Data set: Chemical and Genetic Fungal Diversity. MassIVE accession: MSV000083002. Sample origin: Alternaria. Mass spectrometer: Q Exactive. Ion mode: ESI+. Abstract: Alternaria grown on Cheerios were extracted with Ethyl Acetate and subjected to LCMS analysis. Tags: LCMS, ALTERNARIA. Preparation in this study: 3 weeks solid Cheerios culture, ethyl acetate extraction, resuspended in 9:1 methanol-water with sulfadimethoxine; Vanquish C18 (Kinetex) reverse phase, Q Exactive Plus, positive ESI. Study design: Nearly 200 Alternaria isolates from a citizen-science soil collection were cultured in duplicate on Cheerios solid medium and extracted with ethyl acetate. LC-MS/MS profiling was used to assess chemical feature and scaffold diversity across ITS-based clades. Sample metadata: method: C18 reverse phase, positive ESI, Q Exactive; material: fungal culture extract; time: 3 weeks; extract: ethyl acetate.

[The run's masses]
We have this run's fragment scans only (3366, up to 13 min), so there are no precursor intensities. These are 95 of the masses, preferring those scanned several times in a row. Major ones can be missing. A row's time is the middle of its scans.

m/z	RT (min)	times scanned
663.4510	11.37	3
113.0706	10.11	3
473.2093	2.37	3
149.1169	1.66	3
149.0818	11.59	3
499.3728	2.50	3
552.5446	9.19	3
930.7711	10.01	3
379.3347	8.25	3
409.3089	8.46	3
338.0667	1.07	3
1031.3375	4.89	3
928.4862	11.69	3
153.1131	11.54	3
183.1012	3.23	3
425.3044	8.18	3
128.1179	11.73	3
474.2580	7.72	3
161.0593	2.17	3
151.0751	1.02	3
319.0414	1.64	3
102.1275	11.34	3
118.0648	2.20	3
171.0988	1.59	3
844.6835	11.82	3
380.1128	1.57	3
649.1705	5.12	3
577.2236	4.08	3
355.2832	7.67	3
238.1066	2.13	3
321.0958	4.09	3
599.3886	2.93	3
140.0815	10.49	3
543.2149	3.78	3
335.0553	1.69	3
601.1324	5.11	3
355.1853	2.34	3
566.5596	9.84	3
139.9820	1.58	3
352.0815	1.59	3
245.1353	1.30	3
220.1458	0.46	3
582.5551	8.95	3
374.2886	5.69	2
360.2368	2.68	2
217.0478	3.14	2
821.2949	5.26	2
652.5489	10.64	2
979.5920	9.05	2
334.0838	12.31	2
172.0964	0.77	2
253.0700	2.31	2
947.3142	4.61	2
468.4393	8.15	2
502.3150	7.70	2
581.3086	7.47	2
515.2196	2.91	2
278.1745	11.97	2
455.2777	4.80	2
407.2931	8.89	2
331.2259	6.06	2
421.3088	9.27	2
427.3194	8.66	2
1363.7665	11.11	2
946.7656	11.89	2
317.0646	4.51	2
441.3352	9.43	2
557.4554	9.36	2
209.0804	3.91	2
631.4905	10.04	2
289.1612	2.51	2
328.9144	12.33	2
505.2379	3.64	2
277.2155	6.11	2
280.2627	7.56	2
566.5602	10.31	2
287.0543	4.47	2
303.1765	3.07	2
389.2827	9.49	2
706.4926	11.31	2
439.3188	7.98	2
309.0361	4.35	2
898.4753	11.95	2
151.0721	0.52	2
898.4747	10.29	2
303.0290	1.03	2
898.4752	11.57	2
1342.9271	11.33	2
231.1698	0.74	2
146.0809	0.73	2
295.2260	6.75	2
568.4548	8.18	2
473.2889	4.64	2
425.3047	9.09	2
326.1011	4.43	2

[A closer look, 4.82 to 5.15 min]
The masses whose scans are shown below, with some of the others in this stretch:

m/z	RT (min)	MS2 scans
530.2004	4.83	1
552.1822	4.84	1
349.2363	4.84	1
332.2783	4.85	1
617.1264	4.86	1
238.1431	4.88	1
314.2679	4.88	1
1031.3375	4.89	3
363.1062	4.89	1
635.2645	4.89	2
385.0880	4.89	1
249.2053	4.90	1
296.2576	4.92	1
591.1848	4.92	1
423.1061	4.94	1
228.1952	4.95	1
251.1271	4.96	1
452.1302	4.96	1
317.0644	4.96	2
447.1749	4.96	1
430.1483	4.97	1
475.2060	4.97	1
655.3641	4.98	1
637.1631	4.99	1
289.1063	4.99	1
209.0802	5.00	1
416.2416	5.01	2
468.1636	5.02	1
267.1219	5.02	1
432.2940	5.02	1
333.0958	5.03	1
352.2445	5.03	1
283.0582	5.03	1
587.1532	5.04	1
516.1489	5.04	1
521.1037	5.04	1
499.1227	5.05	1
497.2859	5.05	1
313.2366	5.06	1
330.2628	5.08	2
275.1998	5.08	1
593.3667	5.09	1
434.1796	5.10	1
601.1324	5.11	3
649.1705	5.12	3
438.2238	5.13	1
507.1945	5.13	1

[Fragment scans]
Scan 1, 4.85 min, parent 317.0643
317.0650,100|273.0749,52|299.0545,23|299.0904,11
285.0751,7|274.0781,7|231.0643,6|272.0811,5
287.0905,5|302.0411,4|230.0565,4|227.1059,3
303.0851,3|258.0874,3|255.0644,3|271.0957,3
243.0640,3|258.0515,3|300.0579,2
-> Composition C16H13O7+; not identified further.
Assigned peaks:
- 231.0643 C13H11O4+ (loss of C3H2O3)
- 243.0640 C14H11O4+ (loss of C2H2O3)
- 255.0644 C15H11O4+ (loss of CH2O3)
- 273.0749 C15H13O5+ (loss of CO2)
- 299.0545 C16H11O6+ (loss of H2O)
- 317.0650 C16H13O7+ precursor

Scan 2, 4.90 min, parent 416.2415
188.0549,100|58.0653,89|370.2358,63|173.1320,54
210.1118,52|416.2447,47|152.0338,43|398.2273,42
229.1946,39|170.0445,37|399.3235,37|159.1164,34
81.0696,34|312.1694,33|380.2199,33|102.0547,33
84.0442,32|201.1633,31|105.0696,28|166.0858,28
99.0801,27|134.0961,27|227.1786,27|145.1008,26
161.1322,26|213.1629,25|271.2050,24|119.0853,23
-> Ion C24H34NO5+, likely [M+H]+ of C24H33NO5; structure open.
Assigned peaks:
- 58.0653 C3H8N+
- 81.0696 C6H9+
- 84.0442 C4H6NO+
- 99.0801 C6H11O+
- 102.0547 C4H8NO2+
- 105.0696 C8H9+
- 119.0853 C9H11+
- 134.0961 C9H12N+
- 145.1008 C11H13+
- 152.0338 C7H6NO3+
- 159.1164 C12H15+
- 161.1322 C12H17+
- 166.0858 C9H12NO2+
- 170.0445 C7H8NO4+
- 173.1320 C13H17+
- 188.0549 C7H10NO5+
- 201.1633 C15H21+
- 210.1118 C11H16NO3+
- 213.1629 C16H21+
- 227.1786 C17H23+
- 229.1946 C17H25+
- 271.2050 C19H27O+
- 370.2358 C23H32NO3+ (loss of CH2O2)
- 380.2199 C24H30NO3+ (loss of 2 H2O)
- 416.2447 C24H34NO5+ precursor

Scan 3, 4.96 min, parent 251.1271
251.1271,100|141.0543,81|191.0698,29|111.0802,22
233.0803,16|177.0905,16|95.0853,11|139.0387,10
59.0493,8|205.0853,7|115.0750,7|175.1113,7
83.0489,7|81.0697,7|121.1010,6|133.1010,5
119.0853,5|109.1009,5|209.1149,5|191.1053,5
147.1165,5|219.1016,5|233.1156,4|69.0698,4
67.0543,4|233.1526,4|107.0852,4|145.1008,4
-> Ion C14H19O4+, likely [M+H]+ of C14H18O4; structure open.
Assigned peaks:
- 59.0493 C3H7O+
- 67.0543 C5H7+
- 69.0698 C5H9+
- 81.0697 C6H9+
- 83.0489 C5H7O+
- 95.0853 C7H11+
- 107.0852 C8H11+
- 109.1009 C8H13+
- 111.0802 C7H11O+
- 115.0750 C6H11O2+
- 119.0853 C9H11+
- 121.1010 C9H13+
- 133.1010 C10H13+
- 139.0387 C7H7O3+
- 141.0543 C7H9O3+
- 145.1008 C11H13+
- 147.1165 C11H15+
- 175.1113 C12H15O+ (loss of C2H4O3)
- 177.0905 C11H13O2+ (loss of C3H6O2)
- 191.0698 C11H11O3+ (loss of C3H8O)
- 191.1053 C12H15O2+ (loss of C2H4O2)
- 205.0853 C12H13O3+ (loss of C2H6O)
- 219.1016 C13H15O3+ (loss of CH4O)
- 233.1156 C14H17O3+ (loss of H2O)
- 251.1271 C14H19O4+ precursor

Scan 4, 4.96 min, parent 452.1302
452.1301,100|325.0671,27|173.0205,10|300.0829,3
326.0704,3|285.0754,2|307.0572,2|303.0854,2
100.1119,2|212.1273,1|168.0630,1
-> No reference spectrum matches. Ranked ion formulas (unconfirmed): C22H23NNaO8+, score 0.37; C17H27NO11P+, score 0.35. Small ions: 100.1119 C6H14N+.

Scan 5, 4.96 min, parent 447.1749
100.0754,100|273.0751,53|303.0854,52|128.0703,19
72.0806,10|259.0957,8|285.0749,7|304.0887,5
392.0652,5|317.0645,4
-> Ion formula probably C22H27N2O8+.
Assigned peaks:
- 72.0806 C4H10N+
- 100.0754 C5H10NO+
- 128.0703 C6H10NO2+
- 259.0957 C15H15O4+
- 273.0751 C15H13O5+
- 285.0749 C16H13O5+
- 303.0854 C16H15O6+
- 317.0645 C16H13O7+

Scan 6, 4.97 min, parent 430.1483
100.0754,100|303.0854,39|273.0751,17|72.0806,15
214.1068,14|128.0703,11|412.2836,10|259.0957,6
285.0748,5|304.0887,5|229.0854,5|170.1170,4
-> Ion formula probably C22H24NO8+.
Assigned peaks:
- 72.0806 C4H10N+
- 100.0754 C5H10NO+
- 128.0703 C6H10NO2+
- 170.1170 C9H16NO2+
- 214.1068 C10H16NO4+
- 229.0854 C14H13O3+
- 259.0957 C15H15O4+
- 273.0751 C15H13O5+
- 285.0748 C16H13O5+
- 303.0854 C16H15O6+

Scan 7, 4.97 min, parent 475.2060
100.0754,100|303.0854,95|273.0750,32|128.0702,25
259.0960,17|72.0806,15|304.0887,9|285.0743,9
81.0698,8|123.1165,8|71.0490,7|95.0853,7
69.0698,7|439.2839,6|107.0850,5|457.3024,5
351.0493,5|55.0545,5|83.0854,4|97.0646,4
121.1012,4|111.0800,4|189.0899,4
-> Ion formula probably C24H31N2O8+. A better scan would help confirm this.
Assigned peaks:
- 55.0545 C4H7+
- 69.0698 C5H9+
- 71.0490 C4H7O+
- 72.0806 C4H10N+
- 81.0698 C6H9+
- 83.0854 C6H11+
- 95.0853 C7H11+
- 97.0646 C6H9O+
- 100.0754 C5H10NO+
- 107.0850 C8H11+
- 111.0800 C7H11O+
- 121.1012 C9H13+
- 123.1165 C9H15+
- 128.0702 C6H10NO2+
- 189.0899 C12H13O2+
- 259.0960 C15H15O4+
- 273.0750 C15H13O5+
- 285.0743 C16H13O5+
- 303.0854 C16H15O6+

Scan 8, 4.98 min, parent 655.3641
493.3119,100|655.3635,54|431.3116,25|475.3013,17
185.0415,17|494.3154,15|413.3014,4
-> Ion C32H56NaO12+, likely [M+Na]+ of C32H56O12; structure open. Class: Prenol lipids.
Assigned peaks:
- 185.0415 C6H10NaO5+
- 413.3014 C25H42NaO3+
- 431.3116 C25H44NaO4+
- 475.3013 C26H44NaO6+
- 493.3119 C26H46NaO7+
- 655.3635 C32H56NaO12+ precursor

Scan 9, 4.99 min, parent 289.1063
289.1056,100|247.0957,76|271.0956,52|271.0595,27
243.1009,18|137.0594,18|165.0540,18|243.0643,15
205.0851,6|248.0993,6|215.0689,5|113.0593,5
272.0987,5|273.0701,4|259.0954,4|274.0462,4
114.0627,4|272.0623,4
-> Ion C16H17O5+, likely [M+H]+ of C16H16O5; structure open.
Assigned peaks:
- 113.0593 C6H9O2+
- 137.0594 C8H9O2+
- 165.0540 C9H9O3+
- 205.0851 C12H13O3+ (loss of C4H4O2)
- 215.0689 C13H11O3+ (loss of C3H6O2)
- 243.0643 C14H11O4+ (loss of C2H6O)
- 243.1009 C15H15O3+ (loss of CH2O2)
- 247.0957 C14H15O4+ (loss of C2H2O)
- 259.0954 C15H15O4+ (loss of CH2O)
- 271.0956 C16H15O4+ (loss of H2O)
- 289.1056 C16H17O5+ precursor
Ranked candidates for C16H16O5 [M+H]+:
- Torosachrysone, COc1cc(O)c2c(O)c3c(cc2c1)CC(C)(O)CC3=O, p=17%
- Astropaquinone A, COc1cc(OC)c2c(c1)C(=O)C(C)=C(CC(C)=O)C2=O, p=11%
- COc1cc(O)c2c(O)c(C(C)=O)c(CC(C)=O)cc2c1, p=10%
- COc1cc(O)cc2cc3c(c(O)c12)C(=O)CC(C)(O)C3, p=8%
- other, p=54%

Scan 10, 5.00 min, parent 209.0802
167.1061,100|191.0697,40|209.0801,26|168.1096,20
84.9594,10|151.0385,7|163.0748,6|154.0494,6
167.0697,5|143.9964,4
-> Ion formula probably C11H13O4+. Much of the strong signal is not assigned to this ion.

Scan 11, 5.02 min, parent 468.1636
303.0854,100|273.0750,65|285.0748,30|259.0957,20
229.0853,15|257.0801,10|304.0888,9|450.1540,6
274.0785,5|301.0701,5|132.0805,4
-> Composition C25H26NO8+; not identified further.
Assigned peaks:
- 132.0805 C9H10N+
- 229.0853 C14H13O3+
- 257.0801 C15H13O4+
- 259.0957 C15H15O4+
- 273.0750 C15H13O5+
- 285.0748 C16H13O5+
- 301.0701 C16H13O6+
- 303.0854 C16H15O6+
- 450.1540 C25H24NO7+ (loss of H2O)

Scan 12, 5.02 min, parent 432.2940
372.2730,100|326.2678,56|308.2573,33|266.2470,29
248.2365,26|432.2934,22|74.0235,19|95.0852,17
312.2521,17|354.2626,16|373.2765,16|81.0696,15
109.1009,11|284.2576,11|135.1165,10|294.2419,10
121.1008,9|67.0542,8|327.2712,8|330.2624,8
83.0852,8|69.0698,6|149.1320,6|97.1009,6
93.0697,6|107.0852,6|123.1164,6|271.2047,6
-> Ion C22H42NO7+, likely [M+H]+ of C22H41NO7; structure open.
Assigned peaks:
- 67.0542 C5H7+
- 69.0698 C5H9+
- 74.0235 C2H4NO2+
- 81.0696 C6H9+
- 83.0852 C6H11+
- 93.0697 C7H9+
- 95.0852 C7H11+
- 97.1009 C7H13+
- 107.0852 C8H11+
- 109.1009 C8H13+
- 121.1008 C9H13+
- 123.1164 C9H15+
- 135.1165 C10H15+
- 149.1320 C11H17+
- 248.2365 C17H30N+
- 266.2470 C17H32NO+
- 271.2047 C19H27O+
- 284.2576 C17H34NO2+
- 294.2419 C18H32NO2+
- 308.2573 C19H34NO2+
- 312.2521 C18H34NO3+
- 326.2678 C19H36NO3+
- 330.2624 C18H36NO4+
- 354.2626 C20H36NO4+ (loss of C2H6O3)
- 372.2730 C20H38NO5+ (loss of C2H4O2)
- 432.2934 C22H42NO7+ precursor

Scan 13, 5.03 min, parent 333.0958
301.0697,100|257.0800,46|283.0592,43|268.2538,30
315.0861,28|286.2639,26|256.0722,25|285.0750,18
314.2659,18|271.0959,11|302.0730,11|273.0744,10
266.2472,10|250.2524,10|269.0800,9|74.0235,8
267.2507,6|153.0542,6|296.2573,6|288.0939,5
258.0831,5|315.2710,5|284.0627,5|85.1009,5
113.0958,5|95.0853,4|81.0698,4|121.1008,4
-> Ion C17H17O7+, likely [M+H]+ of C17H16O7; structure open.
Assigned peaks:
- 81.0698 C6H9+
- 95.0853 C7H11+
- 121.1008 C9H13+
- 153.0542 C8H9O3+
- 256.0722 C15H12O4+•
- 257.0800 C15H13O4+ (loss of C2H4O3)
- 269.0800 C16H13O4+ (loss of CH2O2 + H2O)
- 271.0959 C16H15O4+ (loss of CH2O3)
- 273.0744 C15H13O5+ (loss of C2H4O2)
- 283.0592 C16H11O5+
- 285.0750 C16H13O5+ (loss of CH4O2)
- 301.0697 C16H13O6+ (loss of CH4O)
- 315.0861 C17H15O6+ (loss of H2O)

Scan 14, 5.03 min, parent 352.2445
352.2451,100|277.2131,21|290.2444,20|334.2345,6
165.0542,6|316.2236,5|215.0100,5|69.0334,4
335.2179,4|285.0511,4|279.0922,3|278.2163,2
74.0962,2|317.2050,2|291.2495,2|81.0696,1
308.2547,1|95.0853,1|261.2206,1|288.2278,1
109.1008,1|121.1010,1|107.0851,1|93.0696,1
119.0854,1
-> Ion C18H35NNaO4+, likely [M+Na]+ of C18H35NO4; structure open.
Assigned peaks:
- 69.0334 C4H5O+
- 74.0962 C4H12N+
- 81.0696 C6H9+
- 93.0696 C7H9+
- 95.0853 C7H11+
- 107.0851 C8H11+
- 109.1008 C8H13+
- 119.0854 C9H11+
- 121.1010 C9H13+
- 261.2206 C18H29O+
- 277.2131 C16H30NaO2+ (loss of C2H5NO2)
- 290.2444 C17H33NNaO+ (loss of CH2O3)
- 308.2547 C17H35NNaO2+ (loss of CO2)
- 334.2345 C18H33NNaO3+ (loss of H2O)
- 335.2179 C18H32NaO4+ (loss of NH3)
- 352.2451 C18H35NNaO4+ precursor

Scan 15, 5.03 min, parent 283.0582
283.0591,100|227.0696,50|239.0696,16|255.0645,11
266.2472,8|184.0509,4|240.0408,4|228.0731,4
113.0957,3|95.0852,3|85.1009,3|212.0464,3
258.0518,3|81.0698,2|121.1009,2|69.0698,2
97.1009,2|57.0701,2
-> Ion formula probably C16H11O5+. Possibly formed in the source.
Assigned peaks:
- 227.0696 C14H11O3+ (loss of C2O2)
- 239.0696 C15H11O3+ (loss of CO2)
- 255.0645 C15H11O4+ (loss of CO)
- 283.0591 C16H11O5+ precursor

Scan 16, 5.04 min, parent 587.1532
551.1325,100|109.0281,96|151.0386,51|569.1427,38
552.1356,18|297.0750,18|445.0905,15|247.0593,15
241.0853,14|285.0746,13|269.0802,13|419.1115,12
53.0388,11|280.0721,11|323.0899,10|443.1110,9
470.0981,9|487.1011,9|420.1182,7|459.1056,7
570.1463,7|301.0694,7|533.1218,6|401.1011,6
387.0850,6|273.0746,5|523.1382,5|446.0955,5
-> Composition C32H27O11+; not identified further.
Assigned peaks:
- 53.0388 C4H5+
- 109.0281 C6H5O2+
- 151.0386 C8H7O3+
- 241.0853 C15H13O3+
- 247.0593 C13H11O5+
- 269.0802 C16H13O4+
- 273.0746 C15H13O5+
- 280.0721 C17H12O4+•
- 285.0746 C16H13O5+
- 297.0750 C17H13O5+
- 301.0694 C16H13O6+
- 323.0899 C19H15O5+
- 387.0850 C23H15O6+
- 401.1011 C24H17O6+
- 419.1115 C24H19O7+
- 443.1110 C26H19O7+
- 445.0905 C25H17O8+
- 459.1056 C26H19O8+
- 487.1011 C27H19O9+
- 523.1382 C31H23O8+ (loss of CH2O2 + H2O)
- 533.1218 C32H21O8+ (loss of 3 H2O)
- 551.1325 C32H23O9+ (loss of 2 H2O)
- 569.1427 C32H25O10+ (loss of H2O)

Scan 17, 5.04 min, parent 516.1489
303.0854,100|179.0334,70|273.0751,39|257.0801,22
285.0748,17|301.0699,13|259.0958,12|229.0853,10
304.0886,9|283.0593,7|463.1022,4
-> Ion C25H26NO11+, likely [M+NH4]+ of C25H22O11; structure open.
Assigned peaks:
- 179.0334 C9H7O4+
- 229.0853 C14H13O3+
- 257.0801 C15H13O4+
- 259.0958 C15H15O4+
- 273.0751 C15H13O5+
- 283.0593 C16H11O5+
- 285.0748 C16H13O5+
- 301.0699 C16H13O6+
- 303.0854 C16H15O6+
- 463.1022 C25H19O9+ (loss of 2 H2O + NH3)

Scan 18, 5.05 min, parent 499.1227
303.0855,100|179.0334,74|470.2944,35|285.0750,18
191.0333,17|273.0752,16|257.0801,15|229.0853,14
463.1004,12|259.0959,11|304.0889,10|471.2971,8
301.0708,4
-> Comes out with scan 17, and the two masses fit one molecule, C25H22O11, as [M+NH4]+ there and [M+H]+ here. The ion is then C25H23O11+.
Assigned peaks:
- 179.0334 C9H7O4+
- 191.0333 C10H7O4+
- 229.0853 C14H13O3+
- 257.0801 C15H13O4+
- 259.0959 C15H15O4+
- 273.0752 C15H13O5+
- 285.0750 C16H13O5+
- 301.0708 C16H13O6+
- 303.0855 C16H15O6+
- 463.1004 C25H19O9+ (loss of 2 H2O)

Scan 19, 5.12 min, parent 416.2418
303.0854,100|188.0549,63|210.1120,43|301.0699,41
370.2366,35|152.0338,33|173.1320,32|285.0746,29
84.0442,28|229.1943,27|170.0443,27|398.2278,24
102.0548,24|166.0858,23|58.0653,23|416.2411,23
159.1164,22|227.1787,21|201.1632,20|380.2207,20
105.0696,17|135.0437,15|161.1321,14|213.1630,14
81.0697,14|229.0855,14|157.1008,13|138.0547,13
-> Ion C24H34NO5+, likely [M+H]+ of C24H33NO5; structure open.
Assigned peaks:
- 58.0653 C3H8N+
- 81.0697 C6H9+
- 84.0442 C4H6NO+
- 102.0548 C4H8NO2+
- 105.0696 C8H9+
- 135.0437 C8H7O2+
- 138.0547 C7H8NO2+
- 152.0338 C7H6NO3+
- 157.1008 C12H13+
- 159.1164 C12H15+
- 161.1321 C12H17+
- 166.0858 C9H12NO2+
- 170.0443 C7H8NO4+
- 173.1320 C13H17+
- 188.0549 C7H10NO5+
- 201.1632 C15H21+
- 210.1120 C11H16NO3+
- 213.1630 C16H21+
- 227.1787 C17H23+
- 229.0855 C14H13O3+
- 229.1943 C17H25+
- 370.2366 C23H32NO3+ (loss of CH2O2)
- 380.2207 C24H30NO3+ (loss of 2 H2O)
- 416.2411 C24H34NO5+ precursor

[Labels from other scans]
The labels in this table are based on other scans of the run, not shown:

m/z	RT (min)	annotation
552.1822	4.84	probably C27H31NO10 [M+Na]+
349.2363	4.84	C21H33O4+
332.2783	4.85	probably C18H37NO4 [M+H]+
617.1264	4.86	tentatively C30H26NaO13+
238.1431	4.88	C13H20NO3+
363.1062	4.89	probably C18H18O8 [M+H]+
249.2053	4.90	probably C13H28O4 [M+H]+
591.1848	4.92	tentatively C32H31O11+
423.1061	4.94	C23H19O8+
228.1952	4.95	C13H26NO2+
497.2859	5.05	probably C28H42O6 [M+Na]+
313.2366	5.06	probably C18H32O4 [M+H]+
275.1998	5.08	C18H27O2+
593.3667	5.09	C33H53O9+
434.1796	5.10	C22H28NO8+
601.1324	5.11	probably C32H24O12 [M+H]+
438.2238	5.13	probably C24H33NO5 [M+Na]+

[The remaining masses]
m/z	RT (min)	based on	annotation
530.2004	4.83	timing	probably [M+H]+ of the molecule that gives 552.1822 (C27H31NO10)
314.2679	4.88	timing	probably [M+H-H2O]+ of the molecule that gives 332.2783 (C18H37NO4)
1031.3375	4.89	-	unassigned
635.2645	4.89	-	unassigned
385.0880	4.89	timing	probably [M+Na]+ of the molecule that gives 363.1062 (C18H18O8)
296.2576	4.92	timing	probably [M+H-2H2O]+ of the molecule that gives 332.2783 (C18H37NO4)
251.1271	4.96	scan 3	probably C14H18O4 [M+H]+
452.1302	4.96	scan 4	unassigned
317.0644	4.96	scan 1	C16H13O7+
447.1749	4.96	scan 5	tentatively C22H27N2O8+
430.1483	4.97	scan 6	tentatively C22H24NO8+
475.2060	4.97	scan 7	tentatively C24H31N2O8+
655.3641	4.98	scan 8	probably C32H56O12 [M+Na]+
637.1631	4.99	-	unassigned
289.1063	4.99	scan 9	probably C16H16O5 [M+H]+
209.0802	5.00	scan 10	tentatively C11H13O4+ (the spectrum may be mixed)
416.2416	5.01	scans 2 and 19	probably C24H33NO5 [M+H]+
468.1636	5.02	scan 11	C25H26NO8+
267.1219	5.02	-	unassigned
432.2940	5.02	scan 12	probably C22H41NO7 [M+H]+
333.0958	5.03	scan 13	probably C17H16O7 [M+H]+
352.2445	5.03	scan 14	probably C18H35NO4 [M+Na]+
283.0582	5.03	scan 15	tentatively C16H11O5+
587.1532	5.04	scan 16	C32H27O11+
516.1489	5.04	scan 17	probably C25H22O11 [M+NH4]+
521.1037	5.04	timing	probably [M+Na]+ of the molecule that gives 516.1489 (C25H22O11)
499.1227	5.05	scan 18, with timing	probably [M+H]+ of the molecule that gives 516.1489 (C25H22O11)
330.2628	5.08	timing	probably [M+H]+ of the molecule that gives 352.2445 (C18H35NO4)
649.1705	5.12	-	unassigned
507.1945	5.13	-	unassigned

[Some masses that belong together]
- At 4.84 min, 2 masses probably come from one molecule, C27H31NO10: 552.1822 [M+Na]+ and 530.2004 [M+H]+.
- At 4.85 min, 3 masses probably come from one molecule, C18H37NO4: 332.2783 [M+H]+, 314.2679 [M+H-H2O]+ and 296.2576 [M+H-2H2O]+.
- At 4.89 min, 2 masses probably come from one molecule, C18H18O8: 363.1062 [M+H]+ and 385.0880 [M+Na]+.
- At 5.03 min, 2 masses probably come from one molecule, C18H35NO4: 352.2445 [M+Na]+ and 330.2628 [M+H]+.
- At 5.04 min, 3 masses probably come from one molecule, C25H22O11: 516.1489 [M+NH4]+, 499.1227 [M+H]+ and 521.1037 [M+Na]+.